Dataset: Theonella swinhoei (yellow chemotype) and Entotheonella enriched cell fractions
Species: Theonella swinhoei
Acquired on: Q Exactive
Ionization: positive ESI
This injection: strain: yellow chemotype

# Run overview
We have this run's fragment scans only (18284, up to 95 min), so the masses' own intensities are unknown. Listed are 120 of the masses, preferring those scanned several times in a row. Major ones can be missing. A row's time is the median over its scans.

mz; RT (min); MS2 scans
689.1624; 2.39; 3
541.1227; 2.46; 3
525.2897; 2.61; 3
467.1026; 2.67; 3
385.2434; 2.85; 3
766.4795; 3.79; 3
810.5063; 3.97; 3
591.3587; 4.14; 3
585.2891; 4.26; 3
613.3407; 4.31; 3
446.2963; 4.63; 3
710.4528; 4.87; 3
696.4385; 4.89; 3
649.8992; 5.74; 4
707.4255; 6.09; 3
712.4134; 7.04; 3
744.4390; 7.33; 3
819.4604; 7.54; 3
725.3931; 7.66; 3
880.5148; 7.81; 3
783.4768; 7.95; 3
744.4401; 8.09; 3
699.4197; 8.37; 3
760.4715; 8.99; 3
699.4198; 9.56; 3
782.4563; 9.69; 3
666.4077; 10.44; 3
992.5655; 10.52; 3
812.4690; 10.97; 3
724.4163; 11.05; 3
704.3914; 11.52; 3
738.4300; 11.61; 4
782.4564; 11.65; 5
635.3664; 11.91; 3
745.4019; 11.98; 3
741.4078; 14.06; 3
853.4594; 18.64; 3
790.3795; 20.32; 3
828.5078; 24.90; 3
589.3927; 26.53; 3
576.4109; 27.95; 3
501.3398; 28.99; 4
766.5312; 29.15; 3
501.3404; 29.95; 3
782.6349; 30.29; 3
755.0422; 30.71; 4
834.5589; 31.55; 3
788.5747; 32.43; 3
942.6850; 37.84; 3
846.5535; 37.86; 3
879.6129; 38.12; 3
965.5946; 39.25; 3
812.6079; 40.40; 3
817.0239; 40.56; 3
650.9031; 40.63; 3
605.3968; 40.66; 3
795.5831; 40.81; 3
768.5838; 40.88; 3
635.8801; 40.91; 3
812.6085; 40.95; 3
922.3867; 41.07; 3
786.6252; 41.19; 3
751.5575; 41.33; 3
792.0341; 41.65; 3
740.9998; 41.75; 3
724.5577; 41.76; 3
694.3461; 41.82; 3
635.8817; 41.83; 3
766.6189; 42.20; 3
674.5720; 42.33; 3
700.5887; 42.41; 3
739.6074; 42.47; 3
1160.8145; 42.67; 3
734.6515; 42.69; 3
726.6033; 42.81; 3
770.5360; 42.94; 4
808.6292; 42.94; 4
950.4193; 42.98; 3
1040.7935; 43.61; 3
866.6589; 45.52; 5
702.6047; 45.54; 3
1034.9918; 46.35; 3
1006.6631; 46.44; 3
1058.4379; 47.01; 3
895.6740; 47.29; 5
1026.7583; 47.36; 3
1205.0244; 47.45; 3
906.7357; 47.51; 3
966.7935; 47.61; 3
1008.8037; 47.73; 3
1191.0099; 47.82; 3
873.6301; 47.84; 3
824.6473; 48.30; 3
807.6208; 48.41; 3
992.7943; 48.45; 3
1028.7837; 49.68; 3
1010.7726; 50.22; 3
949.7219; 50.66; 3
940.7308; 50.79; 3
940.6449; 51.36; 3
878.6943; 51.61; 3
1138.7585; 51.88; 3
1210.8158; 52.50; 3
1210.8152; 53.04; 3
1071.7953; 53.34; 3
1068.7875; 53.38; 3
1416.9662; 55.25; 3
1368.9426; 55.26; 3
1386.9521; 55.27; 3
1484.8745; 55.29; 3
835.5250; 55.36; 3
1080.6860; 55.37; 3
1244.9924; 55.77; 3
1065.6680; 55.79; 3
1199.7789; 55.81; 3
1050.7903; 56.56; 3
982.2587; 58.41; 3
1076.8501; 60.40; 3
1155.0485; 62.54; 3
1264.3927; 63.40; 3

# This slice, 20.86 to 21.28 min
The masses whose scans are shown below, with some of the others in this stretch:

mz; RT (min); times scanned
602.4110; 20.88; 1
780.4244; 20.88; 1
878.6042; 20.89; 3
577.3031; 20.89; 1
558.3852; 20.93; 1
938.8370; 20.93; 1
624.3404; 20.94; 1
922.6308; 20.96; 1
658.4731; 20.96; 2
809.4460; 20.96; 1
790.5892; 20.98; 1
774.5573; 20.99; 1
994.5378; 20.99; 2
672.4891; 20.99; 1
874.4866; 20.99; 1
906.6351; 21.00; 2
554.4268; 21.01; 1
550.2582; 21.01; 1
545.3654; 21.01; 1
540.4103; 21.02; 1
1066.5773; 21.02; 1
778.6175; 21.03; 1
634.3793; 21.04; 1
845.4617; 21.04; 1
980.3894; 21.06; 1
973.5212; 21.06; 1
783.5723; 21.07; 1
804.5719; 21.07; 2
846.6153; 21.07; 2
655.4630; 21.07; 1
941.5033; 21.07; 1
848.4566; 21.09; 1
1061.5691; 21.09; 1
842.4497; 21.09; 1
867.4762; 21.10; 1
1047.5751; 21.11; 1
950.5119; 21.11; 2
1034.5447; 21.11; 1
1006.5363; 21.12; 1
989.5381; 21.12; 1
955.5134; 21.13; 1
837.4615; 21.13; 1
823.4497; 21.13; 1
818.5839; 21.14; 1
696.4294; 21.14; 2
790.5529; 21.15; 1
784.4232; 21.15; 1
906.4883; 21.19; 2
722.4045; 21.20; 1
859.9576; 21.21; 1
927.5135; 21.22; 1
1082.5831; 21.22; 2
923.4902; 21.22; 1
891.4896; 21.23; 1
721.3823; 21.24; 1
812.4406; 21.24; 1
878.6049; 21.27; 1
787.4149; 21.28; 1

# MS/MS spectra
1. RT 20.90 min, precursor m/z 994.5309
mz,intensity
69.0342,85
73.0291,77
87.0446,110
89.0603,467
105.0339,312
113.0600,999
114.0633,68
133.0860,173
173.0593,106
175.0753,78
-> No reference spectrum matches. Formula: undetermined. Fragments with one fitting formula: 89.0603 C4H9O2+, 87.0446 C4H7O2+, 73.0291 C3H5O2+.

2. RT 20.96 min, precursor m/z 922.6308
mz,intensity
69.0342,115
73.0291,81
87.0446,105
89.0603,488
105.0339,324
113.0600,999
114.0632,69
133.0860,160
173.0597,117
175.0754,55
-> Ion formula probably C44H92NO18+. Another ion of the same compound would help confirm this.

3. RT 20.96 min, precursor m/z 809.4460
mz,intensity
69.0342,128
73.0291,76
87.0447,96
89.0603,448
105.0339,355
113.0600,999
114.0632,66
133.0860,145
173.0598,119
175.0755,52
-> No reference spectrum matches. Formula: undetermined. Fragments with one fitting formula: 89.0603 C4H9O2+, 87.0447 C4H7O2+, 73.0291 C3H5O2+.

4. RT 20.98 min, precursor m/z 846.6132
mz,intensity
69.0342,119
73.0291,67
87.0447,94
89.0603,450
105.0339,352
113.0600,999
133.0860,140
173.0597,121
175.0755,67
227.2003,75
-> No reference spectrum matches. Formula: undetermined. Fragments with one fitting formula: 89.0603 C4H9O2+, 87.0447 C4H7O2+, 73.0291 C3H5O2+.

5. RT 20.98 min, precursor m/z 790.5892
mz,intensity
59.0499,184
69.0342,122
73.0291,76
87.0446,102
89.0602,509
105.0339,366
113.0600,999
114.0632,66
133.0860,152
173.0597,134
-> Ion formula probably C39H84NO14+. The call may need more than this one scan.
Structure candidates for C39H80O14 [M+NH4]+, most likely first:
CCCCCCCCCCCCCOCCOCCOCCOCCOCCOCCOCCOCCOCCOCCOCCOCCOCCO: 14%
CC(C)CCCCCCCCCCOCCOCCOCCOCCOCCOCCOCCOCCOCCOCCOCCOCCOCCO: 3%
none of these: 83%

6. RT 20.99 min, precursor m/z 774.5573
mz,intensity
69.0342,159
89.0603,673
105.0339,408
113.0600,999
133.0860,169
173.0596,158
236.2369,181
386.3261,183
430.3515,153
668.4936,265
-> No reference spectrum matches. Formula: undetermined. Fragments with one fitting formula: 89.0603 C4H9O2+.

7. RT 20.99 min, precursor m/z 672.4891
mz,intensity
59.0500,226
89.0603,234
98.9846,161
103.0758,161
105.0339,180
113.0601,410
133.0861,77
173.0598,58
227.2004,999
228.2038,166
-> Tentatively CCCCCCCCCCCC(=O)OCCOCCOCCOCCOCCOCCOCCOCCOCCOCCOC or a related isomer (C33H66O12, [M+NH4]+).

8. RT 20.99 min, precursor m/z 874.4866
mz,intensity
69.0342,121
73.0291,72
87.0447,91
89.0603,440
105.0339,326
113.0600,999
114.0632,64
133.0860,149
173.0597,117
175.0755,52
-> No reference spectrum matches. Formula: undetermined. Fragments with one fitting formula: 89.0603 C4H9O2+, 87.0447 C4H7O2+, 73.0291 C3H5O2+.

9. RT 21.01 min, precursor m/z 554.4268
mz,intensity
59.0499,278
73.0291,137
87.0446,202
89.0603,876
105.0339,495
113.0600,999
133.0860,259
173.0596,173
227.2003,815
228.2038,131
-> Ion formula probably C28H60NO9+. The call may need more than this one scan.
Structure candidates for C28H56O9 [M+NH4]+, most likely first:
CCCCCCCCCCCCOCCOCCOCCOCCOCCOCCOCCOC(C)=O: 21%
none of these: 79%

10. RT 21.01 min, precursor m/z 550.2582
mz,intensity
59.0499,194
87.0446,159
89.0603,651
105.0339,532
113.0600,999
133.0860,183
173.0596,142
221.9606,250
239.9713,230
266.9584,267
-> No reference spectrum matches. Formula: undetermined. Fragments with one fitting formula: 89.0603 C4H9O2+, 87.0446 C4H7O2+, 59.0499 C3H7O+.

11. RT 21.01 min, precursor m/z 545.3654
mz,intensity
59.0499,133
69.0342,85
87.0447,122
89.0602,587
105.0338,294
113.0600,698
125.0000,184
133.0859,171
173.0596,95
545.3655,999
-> Tentatively CCCCCCCCCCCC(=O)OCCOCCOCCOCCOCCOCCOCCOC or a related isomer (C27H54O9, [M+Na]+). Class: Fatty Acyls. Another ion of the same compound would help confirm this.

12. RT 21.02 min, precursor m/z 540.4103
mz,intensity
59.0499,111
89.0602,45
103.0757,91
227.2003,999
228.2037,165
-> Likely formula C27H54O9 ([M+NH4]+, ion C27H58NO9+). Class: Fatty Acyls.
Structure candidates for C27H54O9 [M+NH4]+, most likely first:
CCCCCCCCCCCC(=O)OCCOCCOCCOCCOCCOCCOCCOC: 54%
none of these: 46%

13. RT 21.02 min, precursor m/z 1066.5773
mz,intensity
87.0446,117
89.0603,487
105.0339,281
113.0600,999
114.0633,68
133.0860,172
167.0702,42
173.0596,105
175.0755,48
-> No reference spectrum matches. Formula: undetermined. Fragments with one fitting formula: 89.0603 C4H9O2+, 87.0446 C4H7O2+.

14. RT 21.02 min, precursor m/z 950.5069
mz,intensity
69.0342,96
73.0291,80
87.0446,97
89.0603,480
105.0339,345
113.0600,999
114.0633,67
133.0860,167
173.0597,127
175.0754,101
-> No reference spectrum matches. Formula: undetermined. Fragments with one fitting formula: 89.0603 C4H9O2+, 87.0446 C4H7O2+, 73.0291 C3H5O2+.

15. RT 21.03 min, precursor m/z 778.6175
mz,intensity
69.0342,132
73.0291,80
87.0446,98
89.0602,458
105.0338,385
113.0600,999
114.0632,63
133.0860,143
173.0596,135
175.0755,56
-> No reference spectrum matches. Formula: undetermined. Fragments with one fitting formula: 89.0602 C4H9O2+, 87.0446 C4H7O2+, 73.0291 C3H5O2+.

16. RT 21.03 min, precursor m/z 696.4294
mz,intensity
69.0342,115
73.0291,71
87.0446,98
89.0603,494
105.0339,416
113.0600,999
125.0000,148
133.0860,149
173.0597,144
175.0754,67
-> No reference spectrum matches. Formula: undetermined. Fragments with one fitting formula: 89.0603 C4H9O2+, 87.0446 C4H7O2+, 73.0291 C3H5O2+.

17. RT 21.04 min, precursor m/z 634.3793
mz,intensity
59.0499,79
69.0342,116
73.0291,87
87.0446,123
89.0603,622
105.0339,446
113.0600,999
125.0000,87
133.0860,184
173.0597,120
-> Ion formula probably C31H56NO12+. The call may need more than this one scan.

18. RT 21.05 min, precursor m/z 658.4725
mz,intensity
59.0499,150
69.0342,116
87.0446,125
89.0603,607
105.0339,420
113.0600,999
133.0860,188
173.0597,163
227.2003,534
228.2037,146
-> Ion formula probably C32H68NO12+.
Structure candidates for C32H64O12 [M+NH4]+, most likely first:
CCCCCCCCCCCC(=O)OCCOCCOCCOCCOCCOCCOCCOCCOCCOCCO: 29%
none of these: 71%

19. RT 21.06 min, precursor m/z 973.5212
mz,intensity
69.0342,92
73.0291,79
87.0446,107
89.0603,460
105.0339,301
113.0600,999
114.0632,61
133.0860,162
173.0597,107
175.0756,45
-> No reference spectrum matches. Formula: undetermined. Fragments with one fitting formula: 89.0603 C4H9O2+, 87.0446 C4H7O2+, 73.0291 C3H5O2+.

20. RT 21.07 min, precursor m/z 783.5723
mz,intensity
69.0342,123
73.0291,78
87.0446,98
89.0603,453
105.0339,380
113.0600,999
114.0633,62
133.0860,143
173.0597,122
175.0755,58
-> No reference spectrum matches. Formula: undetermined. Fragments with one fitting formula: 89.0603 C4H9O2+, 87.0446 C4H7O2+, 73.0291 C3H5O2+.

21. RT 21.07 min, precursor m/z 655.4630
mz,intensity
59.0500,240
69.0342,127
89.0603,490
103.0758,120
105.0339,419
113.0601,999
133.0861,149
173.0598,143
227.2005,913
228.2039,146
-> Ion formula probably C33H67O12+. Another ion of the same compound would help confirm this.

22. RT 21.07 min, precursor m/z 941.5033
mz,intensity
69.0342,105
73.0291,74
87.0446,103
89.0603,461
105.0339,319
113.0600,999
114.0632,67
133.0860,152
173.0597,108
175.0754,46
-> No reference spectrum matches. Formula: undetermined. Fragments with one fitting formula: 89.0603 C4H9O2+, 87.0446 C4H7O2+, 73.0291 C3H5O2+.

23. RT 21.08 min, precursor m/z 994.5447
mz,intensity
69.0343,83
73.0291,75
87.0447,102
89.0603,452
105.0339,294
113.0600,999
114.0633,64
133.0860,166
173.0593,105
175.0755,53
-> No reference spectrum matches. Formula: undetermined. Fragments with one fitting formula: 89.0603 C4H9O2+, 87.0447 C4H7O2+, 73.0291 C3H5O2+.

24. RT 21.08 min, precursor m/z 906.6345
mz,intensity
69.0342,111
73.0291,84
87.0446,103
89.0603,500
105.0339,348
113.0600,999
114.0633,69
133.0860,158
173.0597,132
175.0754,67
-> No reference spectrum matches. Formula: undetermined. Fragments with one fitting formula: 89.0603 C4H9O2+, 87.0446 C4H7O2+, 73.0291 C3H5O2+.

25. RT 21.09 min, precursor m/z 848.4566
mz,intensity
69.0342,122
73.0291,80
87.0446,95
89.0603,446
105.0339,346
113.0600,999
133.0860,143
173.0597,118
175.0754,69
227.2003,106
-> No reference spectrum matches. Formula: undetermined. Fragments with one fitting formula: 89.0603 C4H9O2+, 87.0446 C4H7O2+, 73.0291 C3H5O2+.

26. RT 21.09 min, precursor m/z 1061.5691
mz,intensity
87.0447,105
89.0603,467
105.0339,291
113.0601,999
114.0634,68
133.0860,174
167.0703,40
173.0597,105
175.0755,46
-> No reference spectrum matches. Formula: undetermined. Fragments with one fitting formula: 89.0603 C4H9O2+, 87.0447 C4H7O2+.

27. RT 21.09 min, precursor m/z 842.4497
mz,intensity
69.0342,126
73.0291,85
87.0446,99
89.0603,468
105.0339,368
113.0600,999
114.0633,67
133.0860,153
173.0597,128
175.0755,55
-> Likely formula C42H64O16 ([M+NH4]+, ion C42H68NO16+).

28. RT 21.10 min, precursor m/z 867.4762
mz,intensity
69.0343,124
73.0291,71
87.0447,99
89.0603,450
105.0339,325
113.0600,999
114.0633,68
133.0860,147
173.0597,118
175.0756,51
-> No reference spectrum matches. Formula: undetermined. Fragments with one fitting formula: 89.0603 C4H9O2+, 87.0447 C4H7O2+, 73.0291 C3H5O2+.

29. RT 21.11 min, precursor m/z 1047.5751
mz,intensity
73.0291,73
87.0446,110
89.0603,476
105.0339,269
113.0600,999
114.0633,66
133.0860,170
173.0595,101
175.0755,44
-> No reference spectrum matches. Formula: undetermined. Fragments with one fitting formula: 89.0603 C4H9O2+, 87.0446 C4H7O2+, 73.0291 C3H5O2+.

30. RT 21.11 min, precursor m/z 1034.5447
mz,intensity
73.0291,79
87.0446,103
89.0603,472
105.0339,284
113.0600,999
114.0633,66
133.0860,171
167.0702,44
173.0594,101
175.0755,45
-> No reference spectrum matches. Formula: undetermined. Fragments with one fitting formula: 89.0603 C4H9O2+, 87.0446 C4H7O2+, 73.0291 C3H5O2+.

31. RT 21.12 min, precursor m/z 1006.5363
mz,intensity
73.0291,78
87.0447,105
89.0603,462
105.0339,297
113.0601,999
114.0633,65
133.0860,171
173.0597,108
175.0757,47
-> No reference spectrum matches. Formula: undetermined. Fragments with one fitting formula: 89.0603 C4H9O2+, 87.0447 C4H7O2+, 73.0291 C3H5O2+.

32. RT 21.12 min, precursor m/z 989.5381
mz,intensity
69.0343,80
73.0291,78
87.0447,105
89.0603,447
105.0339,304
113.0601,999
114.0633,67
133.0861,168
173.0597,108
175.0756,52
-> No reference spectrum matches. Formula: undetermined. Fragments with one fitting formula: 89.0603 C4H9O2+, 87.0447 C4H7O2+, 73.0291 C3H5O2+.

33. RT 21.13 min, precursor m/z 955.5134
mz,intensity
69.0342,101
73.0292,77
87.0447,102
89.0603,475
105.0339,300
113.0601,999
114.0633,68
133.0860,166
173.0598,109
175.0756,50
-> Ion formula probably C47H80NaO18+. The call may need more than this one scan.
Structure candidates for C47H80O18 [M+Na]+, most likely first:
COC1CCC(OC2C(C)C(C3CCC(C4CCC(C5(C)OC6(OC(CC7OC(O)(C(O)C(=O)O)C(C)C(O)C7(C)OC)CC(OC)C6C)C(C)C5OC)O4)O3)OC(C)(O)C2C)OC1C: 23%
COC1CCC(OC2C(C)C(C3CCC(C4CCC(C5(C)OC6(OC(CC7OC(O)(C(O)C(=O)O)C(C)C(OC)C7(C)O)CC(OC)C6C)C(C)C5OC)O4)O3)OC(C)(O)C2C)OC1C: 12%
none of these: 65%

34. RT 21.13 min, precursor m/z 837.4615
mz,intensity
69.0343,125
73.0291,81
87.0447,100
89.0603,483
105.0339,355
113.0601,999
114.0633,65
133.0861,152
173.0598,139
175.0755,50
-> Ion formula probably C44H69O15+.

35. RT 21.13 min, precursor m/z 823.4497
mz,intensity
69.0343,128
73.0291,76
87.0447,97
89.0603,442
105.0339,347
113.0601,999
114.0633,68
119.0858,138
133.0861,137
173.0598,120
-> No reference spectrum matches. Formula: undetermined. Fragments with one fitting formula: 89.0603 C4H9O2+, 87.0447 C4H7O2+, 73.0291 C3H5O2+.

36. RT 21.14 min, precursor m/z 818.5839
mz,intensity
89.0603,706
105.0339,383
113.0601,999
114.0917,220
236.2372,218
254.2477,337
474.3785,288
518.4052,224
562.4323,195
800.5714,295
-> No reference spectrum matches. Formula: undetermined. Precursor loses H2O to 800.5714. Fragments with one fitting formula: 89.0603 C4H9O2+.

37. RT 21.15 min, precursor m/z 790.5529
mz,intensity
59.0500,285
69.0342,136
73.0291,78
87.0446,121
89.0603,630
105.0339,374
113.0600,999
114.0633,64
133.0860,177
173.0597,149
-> Ion formula probably C38H80NO15+.
Structure candidates for C38H76O15 [M+NH4]+, most likely first:
CCCCCCCCCCCC(=O)OCCOCCOCCOCCOCCOCCOCCOCCOCCOCCOCCOCCOCCO: 41%
none of these: 59%

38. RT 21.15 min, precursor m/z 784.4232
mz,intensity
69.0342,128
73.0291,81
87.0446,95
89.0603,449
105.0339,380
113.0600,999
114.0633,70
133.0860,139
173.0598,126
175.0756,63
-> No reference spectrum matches. Formula: undetermined. Fragments with one fitting formula: 89.0603 C4H9O2+, 87.0446 C4H7O2+, 73.0291 C3H5O2+.

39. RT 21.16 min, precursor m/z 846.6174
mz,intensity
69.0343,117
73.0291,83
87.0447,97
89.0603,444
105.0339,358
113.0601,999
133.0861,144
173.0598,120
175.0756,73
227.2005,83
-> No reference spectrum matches. Formula: undetermined. Fragments with one fitting formula: 89.0603 C4H9O2+, 87.0447 C4H7O2+, 73.0291 C3H5O2+.

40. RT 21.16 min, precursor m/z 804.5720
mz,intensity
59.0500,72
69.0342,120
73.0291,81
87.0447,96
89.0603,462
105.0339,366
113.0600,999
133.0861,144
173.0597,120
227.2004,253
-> Ion formula probably C39H82NO15+.
Structure candidates for C39H78O15 [M+NH4]+, most likely first:
CCCCCCCCCCCC(=O)OCCOCCOCCOCCOCCOCCOCCOCCOCCOCCOCCOCCOCCOC: 27%
none of these: 73%

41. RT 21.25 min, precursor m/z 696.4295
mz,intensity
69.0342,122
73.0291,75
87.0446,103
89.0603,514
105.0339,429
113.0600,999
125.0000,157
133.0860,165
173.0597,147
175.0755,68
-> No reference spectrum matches. Formula: undetermined. Fragments with one fitting formula: 89.0603 C4H9O2+, 87.0446 C4H7O2+, 73.0291 C3H5O2+.

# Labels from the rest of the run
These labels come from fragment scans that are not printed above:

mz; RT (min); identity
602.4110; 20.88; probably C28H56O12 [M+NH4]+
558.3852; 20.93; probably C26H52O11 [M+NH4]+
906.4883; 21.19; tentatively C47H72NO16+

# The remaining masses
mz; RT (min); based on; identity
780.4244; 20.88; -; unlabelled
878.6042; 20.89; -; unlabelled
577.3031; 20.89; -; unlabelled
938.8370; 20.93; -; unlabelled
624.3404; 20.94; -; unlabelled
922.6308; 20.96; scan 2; tentatively C44H92NO18+
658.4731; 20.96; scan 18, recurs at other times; tentatively C32H68NO12+ (perhaps background, or a peak's tail)
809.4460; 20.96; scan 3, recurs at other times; unlabelled (perhaps background, or a peak's tail)
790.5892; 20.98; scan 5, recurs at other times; tentatively C39H84NO14+ (perhaps background, or a peak's tail)
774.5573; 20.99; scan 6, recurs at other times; unlabelled (perhaps background, or a peak's tail)
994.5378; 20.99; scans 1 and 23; unlabelled
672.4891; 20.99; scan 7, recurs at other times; tentatively CCCCCCCCCCCC(=O)OCCOCCOCCOCCOCCOCCOCCOCCOCCOCCOC or an isomer, C33H66O12 [M+NH4]+, usually a lab contaminant (perhaps background, or a peak's tail)
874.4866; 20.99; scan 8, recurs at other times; unlabelled (perhaps background, or a peak's tail)
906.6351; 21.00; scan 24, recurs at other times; unlabelled (perhaps background, or a peak's tail)
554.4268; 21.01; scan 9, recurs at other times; tentatively C28H60NO9+ (perhaps background, or a peak's tail)
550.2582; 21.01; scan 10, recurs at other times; unlabelled (perhaps background, or a peak's tail)
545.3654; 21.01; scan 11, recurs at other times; tentatively CCCCCCCCCCCC(=O)OCCOCCOCCOCCOCCOCCOCCOC or an isomer, C27H54O9 [M+Na]+, usually a lab contaminant (perhaps background, or a peak's tail)
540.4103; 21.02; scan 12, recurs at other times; probably C27H54O9 [M+NH4]+ (perhaps background, or a peak's tail)
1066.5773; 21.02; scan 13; unlabelled
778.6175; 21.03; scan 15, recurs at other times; unlabelled (perhaps background, or a peak's tail)
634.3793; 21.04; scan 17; tentatively C31H56NO12+
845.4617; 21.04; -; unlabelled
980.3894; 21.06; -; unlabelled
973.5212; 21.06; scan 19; unlabelled
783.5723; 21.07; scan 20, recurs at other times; unlabelled (perhaps background, or a peak's tail)
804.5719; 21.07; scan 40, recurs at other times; tentatively C39H82NO15+ (perhaps background, or a peak's tail)
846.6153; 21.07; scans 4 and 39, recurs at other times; unlabelled (perhaps background, or a peak's tail)
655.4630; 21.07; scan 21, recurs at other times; tentatively C33H67O12+ (perhaps background, or a peak's tail)
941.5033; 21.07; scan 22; unlabelled
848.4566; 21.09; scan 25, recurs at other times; unlabelled (perhaps background, or a peak's tail)
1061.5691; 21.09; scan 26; unlabelled
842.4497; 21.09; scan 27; probably C42H64O16 [M+NH4]+
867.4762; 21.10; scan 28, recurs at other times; unlabelled (perhaps background, or a peak's tail)
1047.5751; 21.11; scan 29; unlabelled
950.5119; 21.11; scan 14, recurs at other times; unlabelled (perhaps background, or a peak's tail)
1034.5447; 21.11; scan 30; unlabelled
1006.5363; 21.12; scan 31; unlabelled
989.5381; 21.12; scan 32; unlabelled
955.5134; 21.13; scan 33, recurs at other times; tentatively C47H80NaO18+ (perhaps background, or a peak's tail)
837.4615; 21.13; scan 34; tentatively C44H69O15+
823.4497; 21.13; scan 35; unlabelled
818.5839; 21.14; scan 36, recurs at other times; unlabelled (perhaps background, or a peak's tail)
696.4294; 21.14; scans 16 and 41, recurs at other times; unlabelled (perhaps background, or a peak's tail)
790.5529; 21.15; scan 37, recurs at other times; tentatively C38H80NO15+ (perhaps background, or a peak's tail)
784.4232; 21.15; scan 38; unlabelled
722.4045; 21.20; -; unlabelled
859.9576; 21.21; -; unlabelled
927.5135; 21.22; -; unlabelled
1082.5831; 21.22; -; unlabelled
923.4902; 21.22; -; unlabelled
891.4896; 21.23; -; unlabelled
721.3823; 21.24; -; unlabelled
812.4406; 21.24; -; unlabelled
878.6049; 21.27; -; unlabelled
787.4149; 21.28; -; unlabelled